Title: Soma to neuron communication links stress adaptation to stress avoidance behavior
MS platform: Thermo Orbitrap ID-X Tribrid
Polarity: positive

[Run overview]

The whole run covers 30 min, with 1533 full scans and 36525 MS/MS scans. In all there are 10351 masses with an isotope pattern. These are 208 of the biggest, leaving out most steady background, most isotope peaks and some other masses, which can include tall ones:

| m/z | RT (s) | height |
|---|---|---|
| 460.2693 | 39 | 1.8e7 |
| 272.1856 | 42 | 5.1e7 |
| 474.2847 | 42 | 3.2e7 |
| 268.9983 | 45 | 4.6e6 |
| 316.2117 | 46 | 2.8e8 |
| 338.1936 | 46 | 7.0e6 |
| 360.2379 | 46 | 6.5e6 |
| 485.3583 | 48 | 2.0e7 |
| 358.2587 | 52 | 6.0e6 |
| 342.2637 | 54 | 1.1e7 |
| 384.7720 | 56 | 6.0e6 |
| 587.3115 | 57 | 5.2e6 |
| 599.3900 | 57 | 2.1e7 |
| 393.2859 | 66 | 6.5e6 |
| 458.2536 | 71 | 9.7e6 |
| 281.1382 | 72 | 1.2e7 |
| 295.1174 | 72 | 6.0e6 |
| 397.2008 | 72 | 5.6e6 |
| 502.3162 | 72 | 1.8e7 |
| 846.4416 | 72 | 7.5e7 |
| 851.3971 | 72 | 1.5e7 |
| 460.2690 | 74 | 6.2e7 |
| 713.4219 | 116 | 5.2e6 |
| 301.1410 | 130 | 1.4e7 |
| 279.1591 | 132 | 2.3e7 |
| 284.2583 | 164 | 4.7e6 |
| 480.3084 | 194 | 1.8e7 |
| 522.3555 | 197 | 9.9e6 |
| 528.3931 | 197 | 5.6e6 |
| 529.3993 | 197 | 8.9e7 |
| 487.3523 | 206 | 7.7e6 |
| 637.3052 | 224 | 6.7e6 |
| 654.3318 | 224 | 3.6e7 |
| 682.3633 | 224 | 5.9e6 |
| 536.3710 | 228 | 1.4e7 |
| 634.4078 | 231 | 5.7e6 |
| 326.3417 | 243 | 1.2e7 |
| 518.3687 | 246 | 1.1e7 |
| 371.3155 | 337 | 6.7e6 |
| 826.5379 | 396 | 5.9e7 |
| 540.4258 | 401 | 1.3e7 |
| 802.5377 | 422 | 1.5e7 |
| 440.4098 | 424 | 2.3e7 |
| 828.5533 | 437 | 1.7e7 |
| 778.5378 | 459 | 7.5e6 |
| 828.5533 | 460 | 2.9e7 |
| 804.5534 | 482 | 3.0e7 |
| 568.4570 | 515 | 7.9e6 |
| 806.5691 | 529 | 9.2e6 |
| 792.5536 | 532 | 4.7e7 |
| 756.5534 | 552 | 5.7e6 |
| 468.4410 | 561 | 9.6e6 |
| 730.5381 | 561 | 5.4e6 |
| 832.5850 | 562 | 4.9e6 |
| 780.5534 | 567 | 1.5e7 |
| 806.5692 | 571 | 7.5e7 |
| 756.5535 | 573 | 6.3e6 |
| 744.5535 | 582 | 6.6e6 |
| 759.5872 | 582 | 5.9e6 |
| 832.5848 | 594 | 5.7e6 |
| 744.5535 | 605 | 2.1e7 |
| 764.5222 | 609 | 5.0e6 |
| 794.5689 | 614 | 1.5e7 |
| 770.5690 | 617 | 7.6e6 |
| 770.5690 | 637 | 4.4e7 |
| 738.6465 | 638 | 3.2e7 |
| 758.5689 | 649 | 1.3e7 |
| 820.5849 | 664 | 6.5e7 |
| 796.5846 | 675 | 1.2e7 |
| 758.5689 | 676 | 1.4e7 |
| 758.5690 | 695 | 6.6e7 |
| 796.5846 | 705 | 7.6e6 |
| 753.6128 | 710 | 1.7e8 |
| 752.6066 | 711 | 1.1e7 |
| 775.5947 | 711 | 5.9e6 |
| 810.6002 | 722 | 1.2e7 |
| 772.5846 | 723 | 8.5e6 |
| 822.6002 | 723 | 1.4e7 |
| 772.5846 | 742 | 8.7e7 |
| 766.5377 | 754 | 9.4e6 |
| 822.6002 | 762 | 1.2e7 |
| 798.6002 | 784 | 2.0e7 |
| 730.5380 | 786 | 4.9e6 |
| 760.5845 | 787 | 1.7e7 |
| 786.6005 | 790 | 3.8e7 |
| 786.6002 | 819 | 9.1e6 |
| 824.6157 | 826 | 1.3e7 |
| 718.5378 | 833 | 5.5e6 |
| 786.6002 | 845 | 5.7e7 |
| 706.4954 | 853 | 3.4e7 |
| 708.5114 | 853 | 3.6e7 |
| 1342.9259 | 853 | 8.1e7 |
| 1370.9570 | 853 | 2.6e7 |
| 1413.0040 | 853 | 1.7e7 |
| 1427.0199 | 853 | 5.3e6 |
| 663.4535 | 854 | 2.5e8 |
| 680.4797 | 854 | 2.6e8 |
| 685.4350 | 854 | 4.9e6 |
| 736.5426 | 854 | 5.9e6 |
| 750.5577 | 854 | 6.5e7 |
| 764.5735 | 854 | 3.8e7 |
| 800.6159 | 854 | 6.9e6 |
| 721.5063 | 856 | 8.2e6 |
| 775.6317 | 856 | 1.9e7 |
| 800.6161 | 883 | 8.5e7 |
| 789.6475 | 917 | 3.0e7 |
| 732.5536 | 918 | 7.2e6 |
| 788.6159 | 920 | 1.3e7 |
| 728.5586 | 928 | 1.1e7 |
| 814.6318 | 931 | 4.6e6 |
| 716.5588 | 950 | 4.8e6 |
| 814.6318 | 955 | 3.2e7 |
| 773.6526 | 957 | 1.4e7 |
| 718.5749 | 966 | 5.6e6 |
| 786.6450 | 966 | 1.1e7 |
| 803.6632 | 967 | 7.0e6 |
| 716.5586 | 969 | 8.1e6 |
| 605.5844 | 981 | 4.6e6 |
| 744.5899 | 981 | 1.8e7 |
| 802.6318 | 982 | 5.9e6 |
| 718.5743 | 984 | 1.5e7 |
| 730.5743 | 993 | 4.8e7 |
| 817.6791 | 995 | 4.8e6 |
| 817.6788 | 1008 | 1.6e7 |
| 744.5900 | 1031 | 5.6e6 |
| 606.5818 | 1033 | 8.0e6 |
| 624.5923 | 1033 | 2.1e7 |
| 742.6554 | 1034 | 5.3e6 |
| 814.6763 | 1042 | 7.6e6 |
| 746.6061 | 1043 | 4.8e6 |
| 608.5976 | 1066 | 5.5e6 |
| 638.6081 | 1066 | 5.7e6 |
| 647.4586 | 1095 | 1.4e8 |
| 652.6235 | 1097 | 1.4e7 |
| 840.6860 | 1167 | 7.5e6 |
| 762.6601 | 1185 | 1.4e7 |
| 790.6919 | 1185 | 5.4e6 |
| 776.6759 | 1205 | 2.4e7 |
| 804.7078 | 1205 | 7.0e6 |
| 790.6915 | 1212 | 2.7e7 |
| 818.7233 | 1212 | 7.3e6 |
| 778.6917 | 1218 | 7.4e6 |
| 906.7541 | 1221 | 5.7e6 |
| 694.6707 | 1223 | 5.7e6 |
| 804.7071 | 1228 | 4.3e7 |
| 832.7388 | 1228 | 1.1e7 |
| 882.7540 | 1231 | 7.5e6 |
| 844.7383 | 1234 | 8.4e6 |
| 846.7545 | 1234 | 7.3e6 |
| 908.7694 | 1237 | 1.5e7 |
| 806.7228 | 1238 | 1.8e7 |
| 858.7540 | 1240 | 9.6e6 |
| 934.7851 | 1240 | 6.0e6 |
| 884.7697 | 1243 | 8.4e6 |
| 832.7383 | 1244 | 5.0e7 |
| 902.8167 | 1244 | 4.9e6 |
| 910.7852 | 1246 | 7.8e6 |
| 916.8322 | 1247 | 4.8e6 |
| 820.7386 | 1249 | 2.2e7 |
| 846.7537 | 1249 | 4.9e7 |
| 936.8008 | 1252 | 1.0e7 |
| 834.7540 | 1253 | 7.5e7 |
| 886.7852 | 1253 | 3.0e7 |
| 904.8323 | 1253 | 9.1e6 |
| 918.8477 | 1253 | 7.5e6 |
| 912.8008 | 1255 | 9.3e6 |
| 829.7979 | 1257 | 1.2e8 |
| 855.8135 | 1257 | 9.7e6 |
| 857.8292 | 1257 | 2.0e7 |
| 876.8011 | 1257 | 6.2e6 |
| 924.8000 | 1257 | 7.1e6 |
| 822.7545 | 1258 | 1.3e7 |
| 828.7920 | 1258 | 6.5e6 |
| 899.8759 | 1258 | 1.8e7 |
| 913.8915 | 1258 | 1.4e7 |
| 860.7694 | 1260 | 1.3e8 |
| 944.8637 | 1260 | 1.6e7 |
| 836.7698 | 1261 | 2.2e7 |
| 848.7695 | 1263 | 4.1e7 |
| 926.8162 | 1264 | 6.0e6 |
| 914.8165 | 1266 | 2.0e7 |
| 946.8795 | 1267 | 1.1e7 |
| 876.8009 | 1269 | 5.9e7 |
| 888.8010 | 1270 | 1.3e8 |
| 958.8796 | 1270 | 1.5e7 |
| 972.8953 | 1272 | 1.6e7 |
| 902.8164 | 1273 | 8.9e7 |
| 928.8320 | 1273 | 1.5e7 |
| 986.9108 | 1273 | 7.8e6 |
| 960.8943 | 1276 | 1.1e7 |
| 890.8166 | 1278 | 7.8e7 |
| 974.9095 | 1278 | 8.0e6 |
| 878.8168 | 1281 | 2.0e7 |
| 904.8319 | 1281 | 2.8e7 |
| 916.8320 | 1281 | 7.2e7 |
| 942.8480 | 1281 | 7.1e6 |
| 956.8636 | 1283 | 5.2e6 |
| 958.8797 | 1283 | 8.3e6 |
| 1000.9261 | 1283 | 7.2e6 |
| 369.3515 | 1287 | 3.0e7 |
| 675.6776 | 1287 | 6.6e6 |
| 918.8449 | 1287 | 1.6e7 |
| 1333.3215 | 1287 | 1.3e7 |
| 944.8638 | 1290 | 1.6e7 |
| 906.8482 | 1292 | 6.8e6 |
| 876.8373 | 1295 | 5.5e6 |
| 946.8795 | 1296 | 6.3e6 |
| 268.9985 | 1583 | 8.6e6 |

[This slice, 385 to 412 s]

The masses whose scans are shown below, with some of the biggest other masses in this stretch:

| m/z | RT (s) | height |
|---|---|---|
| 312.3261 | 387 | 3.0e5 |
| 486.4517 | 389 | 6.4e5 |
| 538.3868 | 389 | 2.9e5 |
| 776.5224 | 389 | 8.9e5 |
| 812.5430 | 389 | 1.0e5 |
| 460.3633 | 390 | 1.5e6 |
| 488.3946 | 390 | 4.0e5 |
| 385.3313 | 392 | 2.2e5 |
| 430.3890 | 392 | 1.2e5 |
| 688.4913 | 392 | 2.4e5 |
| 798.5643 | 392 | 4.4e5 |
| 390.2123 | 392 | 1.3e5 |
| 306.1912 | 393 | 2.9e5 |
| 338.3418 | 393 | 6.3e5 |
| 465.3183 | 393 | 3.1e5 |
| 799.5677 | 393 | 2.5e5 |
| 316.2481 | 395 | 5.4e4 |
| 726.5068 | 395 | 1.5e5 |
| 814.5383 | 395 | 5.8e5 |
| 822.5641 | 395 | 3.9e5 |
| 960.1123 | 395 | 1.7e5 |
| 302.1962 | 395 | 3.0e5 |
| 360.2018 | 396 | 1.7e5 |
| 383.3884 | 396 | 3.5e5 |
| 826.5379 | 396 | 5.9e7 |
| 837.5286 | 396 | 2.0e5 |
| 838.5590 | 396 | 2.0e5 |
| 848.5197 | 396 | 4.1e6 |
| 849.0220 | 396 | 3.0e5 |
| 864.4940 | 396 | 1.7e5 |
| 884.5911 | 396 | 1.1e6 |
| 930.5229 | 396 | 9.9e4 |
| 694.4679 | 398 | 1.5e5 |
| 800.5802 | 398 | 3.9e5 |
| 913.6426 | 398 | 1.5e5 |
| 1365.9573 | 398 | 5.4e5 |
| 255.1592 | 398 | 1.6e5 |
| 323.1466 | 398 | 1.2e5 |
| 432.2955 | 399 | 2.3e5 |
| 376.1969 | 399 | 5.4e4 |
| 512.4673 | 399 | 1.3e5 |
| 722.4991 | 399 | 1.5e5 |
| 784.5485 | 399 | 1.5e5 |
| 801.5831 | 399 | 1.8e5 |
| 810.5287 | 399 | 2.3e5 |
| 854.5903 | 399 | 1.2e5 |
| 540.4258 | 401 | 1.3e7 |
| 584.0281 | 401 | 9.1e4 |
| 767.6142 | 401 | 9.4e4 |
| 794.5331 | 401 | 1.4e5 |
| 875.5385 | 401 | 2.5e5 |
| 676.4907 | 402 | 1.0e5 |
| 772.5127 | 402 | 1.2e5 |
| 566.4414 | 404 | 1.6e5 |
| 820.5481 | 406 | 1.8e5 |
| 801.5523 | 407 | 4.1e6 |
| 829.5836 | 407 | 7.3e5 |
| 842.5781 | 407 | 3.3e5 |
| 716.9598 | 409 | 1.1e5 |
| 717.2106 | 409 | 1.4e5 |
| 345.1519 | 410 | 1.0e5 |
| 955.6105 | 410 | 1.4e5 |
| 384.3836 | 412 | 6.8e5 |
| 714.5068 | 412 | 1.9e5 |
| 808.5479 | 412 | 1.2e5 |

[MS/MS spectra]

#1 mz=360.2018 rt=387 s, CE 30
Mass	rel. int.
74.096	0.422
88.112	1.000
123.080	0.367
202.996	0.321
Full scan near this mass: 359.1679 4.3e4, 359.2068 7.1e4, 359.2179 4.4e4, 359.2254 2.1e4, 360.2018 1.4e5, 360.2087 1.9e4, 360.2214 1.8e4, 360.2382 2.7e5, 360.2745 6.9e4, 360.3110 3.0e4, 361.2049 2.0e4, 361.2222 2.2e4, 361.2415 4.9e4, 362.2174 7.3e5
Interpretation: The ion is C17H30NO7+. This ion alone may not settle the call. Confidence 0.91.
Assigned peaks:
- 74.096 C4H12N+
- 88.112 C5H14N+
- 123.080 C8H11O+

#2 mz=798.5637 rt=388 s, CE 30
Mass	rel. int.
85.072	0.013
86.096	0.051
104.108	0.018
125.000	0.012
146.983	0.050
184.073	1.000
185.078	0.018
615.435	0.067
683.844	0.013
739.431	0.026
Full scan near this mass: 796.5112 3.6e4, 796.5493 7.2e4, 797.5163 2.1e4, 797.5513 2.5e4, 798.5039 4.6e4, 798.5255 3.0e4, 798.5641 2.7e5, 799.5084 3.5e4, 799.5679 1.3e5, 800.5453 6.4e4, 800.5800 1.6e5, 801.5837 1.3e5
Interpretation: Lipid PC 36:4;O (C44H80NO9P, [M+H]+); chains and positions are not fixed. Confidence 0.97.
Assigned peaks:
- 86.096 C5H12N+
- 184.073 C5H15NO4P+

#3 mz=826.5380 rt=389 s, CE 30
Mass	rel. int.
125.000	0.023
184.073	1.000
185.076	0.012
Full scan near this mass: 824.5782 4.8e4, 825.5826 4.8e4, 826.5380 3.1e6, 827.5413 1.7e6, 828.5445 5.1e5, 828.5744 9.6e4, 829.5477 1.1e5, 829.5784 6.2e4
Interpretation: Lipid PC 40:10 (C48H76NO8P, [M+H]+); chains and positions are not fixed. Confidence 0.99.
Assigned peaks:
- 184.073 C5H15NO4P+

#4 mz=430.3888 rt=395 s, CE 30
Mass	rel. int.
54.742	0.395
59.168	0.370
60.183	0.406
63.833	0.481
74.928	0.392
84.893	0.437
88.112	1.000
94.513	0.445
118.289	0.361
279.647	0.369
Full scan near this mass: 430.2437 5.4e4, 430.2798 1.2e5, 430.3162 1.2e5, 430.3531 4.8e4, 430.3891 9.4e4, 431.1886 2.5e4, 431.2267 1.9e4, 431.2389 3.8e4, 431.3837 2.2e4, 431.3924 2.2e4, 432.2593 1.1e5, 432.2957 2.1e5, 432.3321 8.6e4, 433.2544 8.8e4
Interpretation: Ion formula probably C25H52NO4+. Much of the strong signal is not assigned to this ion. The spectrum may be mixed.

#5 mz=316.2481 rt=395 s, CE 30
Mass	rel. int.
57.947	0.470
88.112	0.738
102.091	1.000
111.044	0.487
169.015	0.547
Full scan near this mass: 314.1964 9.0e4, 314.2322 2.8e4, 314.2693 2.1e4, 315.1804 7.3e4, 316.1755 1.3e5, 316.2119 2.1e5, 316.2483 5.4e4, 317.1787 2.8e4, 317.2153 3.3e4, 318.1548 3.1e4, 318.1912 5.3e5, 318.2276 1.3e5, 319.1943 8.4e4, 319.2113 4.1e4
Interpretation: Ion formula probably C17H34NO4+. Confidence 0.90. The spectrum may be mixed.
Assigned peaks:
- 88.112 C5H14N+
- 102.091 C5H12NO+
- 111.044 C6H7O2+

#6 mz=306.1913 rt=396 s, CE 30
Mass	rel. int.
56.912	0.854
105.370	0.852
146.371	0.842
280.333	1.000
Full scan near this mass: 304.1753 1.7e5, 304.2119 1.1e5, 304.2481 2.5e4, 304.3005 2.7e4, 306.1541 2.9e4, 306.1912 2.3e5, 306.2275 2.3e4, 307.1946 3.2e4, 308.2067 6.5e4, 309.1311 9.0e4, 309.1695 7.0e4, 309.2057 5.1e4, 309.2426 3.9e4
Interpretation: Ion formula probably C14H28NO6+. This scan alone may not settle the call. Much of the strong signal is not assigned to this ion.

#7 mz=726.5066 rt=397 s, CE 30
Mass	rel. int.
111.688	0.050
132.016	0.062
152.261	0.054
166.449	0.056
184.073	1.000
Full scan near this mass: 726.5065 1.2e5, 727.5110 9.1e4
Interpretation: Likely formula C40H72NO8P ([M+H]+, ion C40H73NO8P+). Confidence 0.89. Class: Glycerophospholipids. This scan alone may not settle the call.
Assigned peaks:
- 184.073 C5H15NO4P+

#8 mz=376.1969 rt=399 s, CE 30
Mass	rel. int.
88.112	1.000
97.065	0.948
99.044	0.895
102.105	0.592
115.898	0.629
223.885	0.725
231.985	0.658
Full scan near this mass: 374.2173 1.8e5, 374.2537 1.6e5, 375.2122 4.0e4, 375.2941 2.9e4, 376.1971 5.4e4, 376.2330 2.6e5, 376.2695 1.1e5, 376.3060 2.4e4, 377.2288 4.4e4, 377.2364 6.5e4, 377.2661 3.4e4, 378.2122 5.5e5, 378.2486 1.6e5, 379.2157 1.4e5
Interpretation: Ion formula probably C17H30NO8+. This scan alone may not settle the call. Confidence 0.83. The spectrum may be mixed.
Assigned peaks:
- 88.112 C5H14N+
- 97.065 C6H9O+
- 99.044 C5H7O2+

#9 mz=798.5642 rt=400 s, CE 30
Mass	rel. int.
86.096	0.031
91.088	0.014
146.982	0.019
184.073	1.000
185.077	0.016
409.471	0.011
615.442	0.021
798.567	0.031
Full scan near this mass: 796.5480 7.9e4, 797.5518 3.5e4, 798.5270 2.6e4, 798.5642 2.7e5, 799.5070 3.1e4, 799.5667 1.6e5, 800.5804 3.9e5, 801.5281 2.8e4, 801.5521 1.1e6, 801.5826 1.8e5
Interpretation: Lipid PC 36:4;O (C44H80NO9P, [M+H]+); chains and positions are not fixed. Confidence 0.94.
Assigned peaks:
- 184.073 C5H15NO4P+
- 798.567 C44H81NO9P+ (precursor)

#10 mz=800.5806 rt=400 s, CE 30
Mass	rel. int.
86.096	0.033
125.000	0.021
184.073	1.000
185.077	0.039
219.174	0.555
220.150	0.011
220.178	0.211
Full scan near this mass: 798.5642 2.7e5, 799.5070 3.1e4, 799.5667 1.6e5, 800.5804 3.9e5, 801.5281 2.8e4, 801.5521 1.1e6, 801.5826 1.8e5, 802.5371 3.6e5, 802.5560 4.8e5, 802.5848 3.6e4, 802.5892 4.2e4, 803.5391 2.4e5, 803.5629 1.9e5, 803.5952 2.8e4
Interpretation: Probably PC 36:3;O, C44H82NO9P, as [M+H]+. Confidence 0.82.
Assigned peaks:
- 184.073 C5H15NO4P+
- 219.174 C15H23O+

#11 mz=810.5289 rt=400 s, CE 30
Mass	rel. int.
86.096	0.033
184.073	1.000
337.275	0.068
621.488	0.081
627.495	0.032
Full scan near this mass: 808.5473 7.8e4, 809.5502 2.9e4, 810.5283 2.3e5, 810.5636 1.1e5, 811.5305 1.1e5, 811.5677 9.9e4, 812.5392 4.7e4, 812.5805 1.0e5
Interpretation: Likely formula C44H76NO10P ([M+H]+, ion C44H77NO10P+). Confidence 0.87. Class: Glycerophospholipids.
Possible structures (probability):
- CCCCCCCCCCCCCCCC(=O)OCC(COP(=O)([O-])OCC[N+](C)(C)C)OC(=O)CCCC=CCC1C=CC(=O)C1=CC1OC1CCCCC as [M+H]+: 0.04
- CCCCCC=CC=CC(=O)CCCCCCCC(=O)OC(COC(=O)CCCCCCCCc1oc(CCC)c(C)c1C)COP(=O)(O)OCC[N+](C)(C)C as [M+H]+: 0.03
- CCC=CCC(O)C=CC=CCCCCCCCC(=O)OC(COC(=O)CCCCCCCCc1oc(CCC)c(C)c1C)COP(=O)(O)OCC[N+](C)(C)C as [M+H]+: 0.03
- CCC=CCC(O)C=CC=CCCCCCCCC(=O)OCC(COP(=O)(O)OCC[N+](C)(C)C)OC(=O)CCCCCCCCc1oc(CCC)c(C)c1C as [M+H]+: 0.03
- something else: 0.87
Assigned peaks:
- 184.073 C5H15NO4P+
- 621.488 C41H65O4+

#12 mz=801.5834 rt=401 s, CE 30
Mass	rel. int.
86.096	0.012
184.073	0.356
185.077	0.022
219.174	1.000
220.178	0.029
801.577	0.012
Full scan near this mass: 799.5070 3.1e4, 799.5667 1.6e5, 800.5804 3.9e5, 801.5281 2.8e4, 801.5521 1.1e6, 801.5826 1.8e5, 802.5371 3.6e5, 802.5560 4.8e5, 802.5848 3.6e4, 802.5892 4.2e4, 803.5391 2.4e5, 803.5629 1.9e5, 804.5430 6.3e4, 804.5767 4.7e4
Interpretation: Probably PC 36:3;O, C44H82NO9P, as [M+H]+. The selected precursor is its M+1 isotope peak. Confidence 0.77. The spectrum may be mixed.

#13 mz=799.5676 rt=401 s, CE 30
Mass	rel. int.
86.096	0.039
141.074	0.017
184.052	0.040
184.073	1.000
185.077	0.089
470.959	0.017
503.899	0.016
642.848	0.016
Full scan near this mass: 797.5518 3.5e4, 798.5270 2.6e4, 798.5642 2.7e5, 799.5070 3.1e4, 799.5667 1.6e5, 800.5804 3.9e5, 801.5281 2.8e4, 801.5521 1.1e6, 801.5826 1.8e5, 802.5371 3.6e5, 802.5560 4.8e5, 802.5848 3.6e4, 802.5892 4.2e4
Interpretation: Probably PC 36:4;O, C44H80NO9P, as [M+H]+. The selected precursor is its M+1 isotope peak. Confidence 0.88.

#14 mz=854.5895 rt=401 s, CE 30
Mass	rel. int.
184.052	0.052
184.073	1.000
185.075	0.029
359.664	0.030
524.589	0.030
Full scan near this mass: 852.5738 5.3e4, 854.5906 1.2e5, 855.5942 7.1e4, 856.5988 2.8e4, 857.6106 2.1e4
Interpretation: Tentatively the lipid PS 41:4 (C47H84NO10P, [M+H]+). Confidence 0.65.
Assigned peaks:
- 184.073 C5H15NO4P+

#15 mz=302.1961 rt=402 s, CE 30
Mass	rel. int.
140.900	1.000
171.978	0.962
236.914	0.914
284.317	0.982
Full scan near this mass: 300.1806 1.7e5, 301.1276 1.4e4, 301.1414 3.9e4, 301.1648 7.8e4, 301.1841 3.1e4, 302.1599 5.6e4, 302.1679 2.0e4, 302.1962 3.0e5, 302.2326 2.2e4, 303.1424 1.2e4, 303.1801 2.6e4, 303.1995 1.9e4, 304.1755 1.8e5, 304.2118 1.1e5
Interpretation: Ion formula probably C15H28NO5+. This scan alone may not settle the call. Much of the strong signal is not assigned to this ion.

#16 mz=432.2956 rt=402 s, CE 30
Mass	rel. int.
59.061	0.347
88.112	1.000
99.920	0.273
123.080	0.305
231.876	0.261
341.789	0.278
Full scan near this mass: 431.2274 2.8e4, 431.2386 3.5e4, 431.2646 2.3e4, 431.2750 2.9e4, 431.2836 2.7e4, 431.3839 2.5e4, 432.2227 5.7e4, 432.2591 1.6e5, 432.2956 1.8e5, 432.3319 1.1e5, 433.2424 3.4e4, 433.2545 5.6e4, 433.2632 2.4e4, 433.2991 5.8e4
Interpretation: Ion formula probably C22H42NO7+. This scan alone may not settle the call. Confidence 0.71. The spectrum may be mixed.
Assigned peaks:
- 88.112 C5H14N+
- 123.080 C8H11O+

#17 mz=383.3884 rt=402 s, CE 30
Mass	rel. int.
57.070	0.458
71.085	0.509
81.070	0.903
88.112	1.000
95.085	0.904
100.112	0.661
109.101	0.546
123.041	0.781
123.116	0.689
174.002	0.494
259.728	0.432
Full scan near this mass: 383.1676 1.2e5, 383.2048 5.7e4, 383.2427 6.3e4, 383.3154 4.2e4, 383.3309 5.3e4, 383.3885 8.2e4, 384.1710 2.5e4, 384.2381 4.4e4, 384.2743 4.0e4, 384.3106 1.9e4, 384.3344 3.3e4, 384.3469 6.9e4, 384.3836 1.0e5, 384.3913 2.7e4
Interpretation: The ion is C25H51O2+. This scan alone may not settle the call. Confidence 0.93. The spectrum may be mixed.
Possible structures for C25H50O2 [M+H]+ (probability):
- Pentacosanoic acid, CCCCCCCCCCCCCCCCCCCCCCCCC(=O)O: 0.22
- Methyl tetracosanoate, CCCCCCCCCCCCCCCCCCCCCCCC(=O)OC: 0.10
- 6-Hydroxy-8-pentacosanone, CCCCCCCCCCCCCCCCCC(=O)CC(O)CCCCC: 0.03
- something else: 0.65
Assigned peaks:
- 57.070 C4H9+
- 71.085 C5H11+
- 81.070 C6H9+
- 95.085 C7H11+
- 109.101 C8H13+
- 123.116 C9H15+

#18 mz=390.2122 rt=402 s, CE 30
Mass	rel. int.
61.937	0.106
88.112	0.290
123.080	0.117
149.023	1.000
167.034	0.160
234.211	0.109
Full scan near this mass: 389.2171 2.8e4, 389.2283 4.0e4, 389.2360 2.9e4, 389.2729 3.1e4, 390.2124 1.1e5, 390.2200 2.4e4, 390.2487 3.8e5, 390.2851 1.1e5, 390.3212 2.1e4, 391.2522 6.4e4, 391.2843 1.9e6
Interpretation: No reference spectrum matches. Formula: undetermined. Small ions: 123.080 C8H11O+, 88.112 C5H14N+. The spectrum may be mixed.

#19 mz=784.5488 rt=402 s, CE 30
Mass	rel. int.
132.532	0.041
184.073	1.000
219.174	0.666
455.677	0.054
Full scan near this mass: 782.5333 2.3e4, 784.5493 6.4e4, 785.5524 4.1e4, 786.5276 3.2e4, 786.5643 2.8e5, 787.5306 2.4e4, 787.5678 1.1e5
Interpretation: Ion formula probably C43H79NO9P+.
Assigned peaks:
- 184.073 C5H15NO4P+
- 219.174 C15H23O+

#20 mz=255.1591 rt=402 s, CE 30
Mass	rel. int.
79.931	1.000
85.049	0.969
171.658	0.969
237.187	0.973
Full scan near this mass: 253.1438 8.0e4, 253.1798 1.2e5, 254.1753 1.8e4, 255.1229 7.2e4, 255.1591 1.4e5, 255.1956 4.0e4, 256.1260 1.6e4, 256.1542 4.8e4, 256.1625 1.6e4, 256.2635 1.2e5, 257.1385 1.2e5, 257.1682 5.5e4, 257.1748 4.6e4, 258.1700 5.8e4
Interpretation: Ion formula probably C14H23O4+. This scan alone may not settle the call. Much of the strong signal is not assigned to this ion.

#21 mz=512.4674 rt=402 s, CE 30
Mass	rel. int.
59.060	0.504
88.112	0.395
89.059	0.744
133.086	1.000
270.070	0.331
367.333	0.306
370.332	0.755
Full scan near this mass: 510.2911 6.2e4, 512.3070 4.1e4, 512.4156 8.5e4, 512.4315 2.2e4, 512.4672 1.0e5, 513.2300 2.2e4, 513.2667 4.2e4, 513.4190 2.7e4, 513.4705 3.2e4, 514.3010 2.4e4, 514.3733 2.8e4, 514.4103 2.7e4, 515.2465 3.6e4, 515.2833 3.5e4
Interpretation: Ion formula probably C31H62NO4+. Confidence 0.76. The spectrum may be mixed.
Possible structures for C31H61NO4 [M+H]+ (probability):
- 3-[2-[2-(2-docosoxyethoxy)ethoxy]ethoxy]propanenitrile, CCCCCCCCCCCCCCCCCCCCCCOCCOCCOCCOCCC#N: 0.10
- something else: 0.90
Assigned peaks:
- 88.112 C5H14N+
- 370.332 C22H44NO3+

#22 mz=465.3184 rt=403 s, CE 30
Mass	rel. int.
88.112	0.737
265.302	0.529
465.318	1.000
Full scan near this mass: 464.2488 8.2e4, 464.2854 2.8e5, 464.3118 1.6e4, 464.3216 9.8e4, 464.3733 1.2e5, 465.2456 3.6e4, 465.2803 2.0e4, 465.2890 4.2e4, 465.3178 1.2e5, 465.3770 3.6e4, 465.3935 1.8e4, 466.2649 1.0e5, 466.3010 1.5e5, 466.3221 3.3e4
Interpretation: The ion is C25H46NaO6+. This ion alone may not settle the call. The spectrum may be mixed.

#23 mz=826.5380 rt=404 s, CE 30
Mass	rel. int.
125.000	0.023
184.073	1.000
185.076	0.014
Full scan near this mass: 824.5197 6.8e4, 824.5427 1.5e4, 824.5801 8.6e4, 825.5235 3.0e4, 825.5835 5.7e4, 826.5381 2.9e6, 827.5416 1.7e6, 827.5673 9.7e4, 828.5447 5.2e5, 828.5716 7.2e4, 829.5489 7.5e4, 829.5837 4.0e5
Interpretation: Lipid PC 40:10 (C48H76NO8P, [M+H]+); chains and positions are not fixed. Confidence 0.99.
Assigned peaks:
- 184.073 C5H15NO4P+

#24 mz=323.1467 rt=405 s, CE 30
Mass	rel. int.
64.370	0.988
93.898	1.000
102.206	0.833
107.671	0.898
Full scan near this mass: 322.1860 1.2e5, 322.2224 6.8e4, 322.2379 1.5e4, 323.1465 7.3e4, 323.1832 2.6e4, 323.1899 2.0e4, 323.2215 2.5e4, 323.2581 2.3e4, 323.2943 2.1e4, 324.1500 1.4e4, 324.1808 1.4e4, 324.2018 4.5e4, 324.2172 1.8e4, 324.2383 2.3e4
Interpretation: The ion is C15H24NaO6+. This ion alone may not settle the call. Much of the strong signal is not assigned to this ion. The spectrum may be mixed.

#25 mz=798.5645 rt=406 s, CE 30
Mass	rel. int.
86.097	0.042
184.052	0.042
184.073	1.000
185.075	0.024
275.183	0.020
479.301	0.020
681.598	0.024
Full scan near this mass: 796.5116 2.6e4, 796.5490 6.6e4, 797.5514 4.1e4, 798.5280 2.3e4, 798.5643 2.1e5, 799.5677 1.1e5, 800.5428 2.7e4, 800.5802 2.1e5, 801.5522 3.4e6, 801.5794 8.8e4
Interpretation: Likely formula C44H80NO9P ([M+H]+, ion C44H81NO9P+). Confidence 0.92. Class: Glycerophospholipids.
Assigned peaks:
- 86.097 C5H12N+
- 184.073 C5H15NO4P+

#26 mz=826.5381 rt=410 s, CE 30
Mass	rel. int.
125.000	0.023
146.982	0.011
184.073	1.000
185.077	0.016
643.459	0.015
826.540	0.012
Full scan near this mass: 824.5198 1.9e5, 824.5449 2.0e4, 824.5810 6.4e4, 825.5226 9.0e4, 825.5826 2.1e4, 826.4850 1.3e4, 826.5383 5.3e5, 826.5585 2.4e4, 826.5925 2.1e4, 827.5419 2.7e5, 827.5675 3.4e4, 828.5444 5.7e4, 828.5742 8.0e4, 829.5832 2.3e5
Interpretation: PC 40:10, C48H76NO8P, [M+H]+; phosphatidylcholine by its class-specific fragments. Sum composition; the individual chains are not resolved.
Assigned peaks:
- 184.073 C5H15NO4P+
- 826.540 C48H77NO8P+ (precursor)

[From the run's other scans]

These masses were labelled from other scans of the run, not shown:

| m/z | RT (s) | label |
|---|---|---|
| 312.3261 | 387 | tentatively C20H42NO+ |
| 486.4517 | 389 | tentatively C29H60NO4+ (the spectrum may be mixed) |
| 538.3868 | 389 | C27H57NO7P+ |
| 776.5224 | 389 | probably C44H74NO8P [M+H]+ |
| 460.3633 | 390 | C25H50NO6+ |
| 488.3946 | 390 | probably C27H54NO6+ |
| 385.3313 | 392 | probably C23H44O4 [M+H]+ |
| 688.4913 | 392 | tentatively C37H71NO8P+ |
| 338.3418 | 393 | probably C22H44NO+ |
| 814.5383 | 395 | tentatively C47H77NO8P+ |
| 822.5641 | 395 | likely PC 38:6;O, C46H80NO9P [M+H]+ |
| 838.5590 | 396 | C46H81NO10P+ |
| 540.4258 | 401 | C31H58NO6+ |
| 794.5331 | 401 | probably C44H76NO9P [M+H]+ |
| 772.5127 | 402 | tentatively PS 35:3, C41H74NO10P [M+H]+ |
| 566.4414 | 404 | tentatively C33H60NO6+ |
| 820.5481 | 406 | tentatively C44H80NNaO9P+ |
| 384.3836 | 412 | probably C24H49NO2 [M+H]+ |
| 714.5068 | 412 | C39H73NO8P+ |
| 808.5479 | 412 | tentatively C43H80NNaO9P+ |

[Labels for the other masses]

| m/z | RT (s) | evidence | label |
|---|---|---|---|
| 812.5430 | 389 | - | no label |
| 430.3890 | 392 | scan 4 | tentatively C25H52NO4+ (the spectrum may be mixed) |
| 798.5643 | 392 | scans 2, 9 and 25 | PC 36:4;O, C44H80NO9P [M+H]+ |
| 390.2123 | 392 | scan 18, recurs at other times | no label (perhaps background, or a peak's tail) |
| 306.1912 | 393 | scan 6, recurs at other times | tentatively C14H28NO6+ (the spectrum may be mixed) (perhaps background, or a peak's tail) |
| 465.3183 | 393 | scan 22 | probably C25H46NaO6+ (the spectrum may be mixed) |
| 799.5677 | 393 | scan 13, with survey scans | probably an isotope peak of 798.5643 |
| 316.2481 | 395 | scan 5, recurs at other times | tentatively C17H34NO4+ (the spectrum may be mixed) (perhaps background, or a peak's tail) |
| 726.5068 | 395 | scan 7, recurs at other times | probably C40H72NO8P [M+H]+ (perhaps background, or a peak's tail) |
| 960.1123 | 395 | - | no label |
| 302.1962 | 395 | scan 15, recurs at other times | tentatively C15H28NO5+ (the spectrum may be mixed) (perhaps background, or a peak's tail) |
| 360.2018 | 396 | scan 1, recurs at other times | probably C17H30NO7+ (perhaps background, or a peak's tail) |
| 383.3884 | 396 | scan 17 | probably C25H51O2+ (the spectrum may be mixed) |
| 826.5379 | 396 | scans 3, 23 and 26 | PC 40:10, C48H76NO8P [M+H]+ |
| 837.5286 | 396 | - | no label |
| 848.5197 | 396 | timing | probably [M+Na]+ of the molecule that gives 826.5379 (PC 40:10) |
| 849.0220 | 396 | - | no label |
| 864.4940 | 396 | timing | probably [M+K]+ of the molecule that gives 826.5379 (PC 40:10) |
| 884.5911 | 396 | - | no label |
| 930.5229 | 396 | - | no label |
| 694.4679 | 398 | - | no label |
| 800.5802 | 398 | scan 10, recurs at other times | likely PC 36:3;O, C44H82NO9P [M+H]+ (perhaps background, or a peak's tail) |
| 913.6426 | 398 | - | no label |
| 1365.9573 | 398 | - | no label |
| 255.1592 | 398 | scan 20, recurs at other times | tentatively C14H23O4+ (the spectrum may be mixed) (perhaps background, or a peak's tail) |
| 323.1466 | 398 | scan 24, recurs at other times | probably C15H24NaO6+ (the spectrum may be mixed) (perhaps background, or a peak's tail) |
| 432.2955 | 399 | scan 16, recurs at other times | tentatively C22H42NO7+ (the spectrum may be mixed) (perhaps background, or a peak's tail) |
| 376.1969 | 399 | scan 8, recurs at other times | tentatively C17H30NO8+ (the spectrum may be mixed) (perhaps background, or a peak's tail) |
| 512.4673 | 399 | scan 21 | tentatively C31H62NO4+ (the spectrum may be mixed) |
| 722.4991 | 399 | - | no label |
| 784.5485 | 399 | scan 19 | tentatively C43H79NO9P+ |
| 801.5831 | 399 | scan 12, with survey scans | probably an isotope peak of 800.5802 |
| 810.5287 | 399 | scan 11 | probably C44H76NO10P [M+H]+ |
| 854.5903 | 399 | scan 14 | tentatively PS 41:4, C47H84NO10P [M+H]+ |
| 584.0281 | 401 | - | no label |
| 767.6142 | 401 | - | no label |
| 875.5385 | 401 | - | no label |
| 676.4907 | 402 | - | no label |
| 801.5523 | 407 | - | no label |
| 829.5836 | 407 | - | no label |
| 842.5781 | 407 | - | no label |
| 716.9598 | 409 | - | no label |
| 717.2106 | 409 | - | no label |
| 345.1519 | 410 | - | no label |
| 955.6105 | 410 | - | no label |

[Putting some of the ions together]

- At 396 s, 3 masses probably come from one molecule, PC 40:10 (C48H76NO8P): 826.5379 [M+H]+, 848.5197 [M+Na]+ and 864.4940 [M+K]+.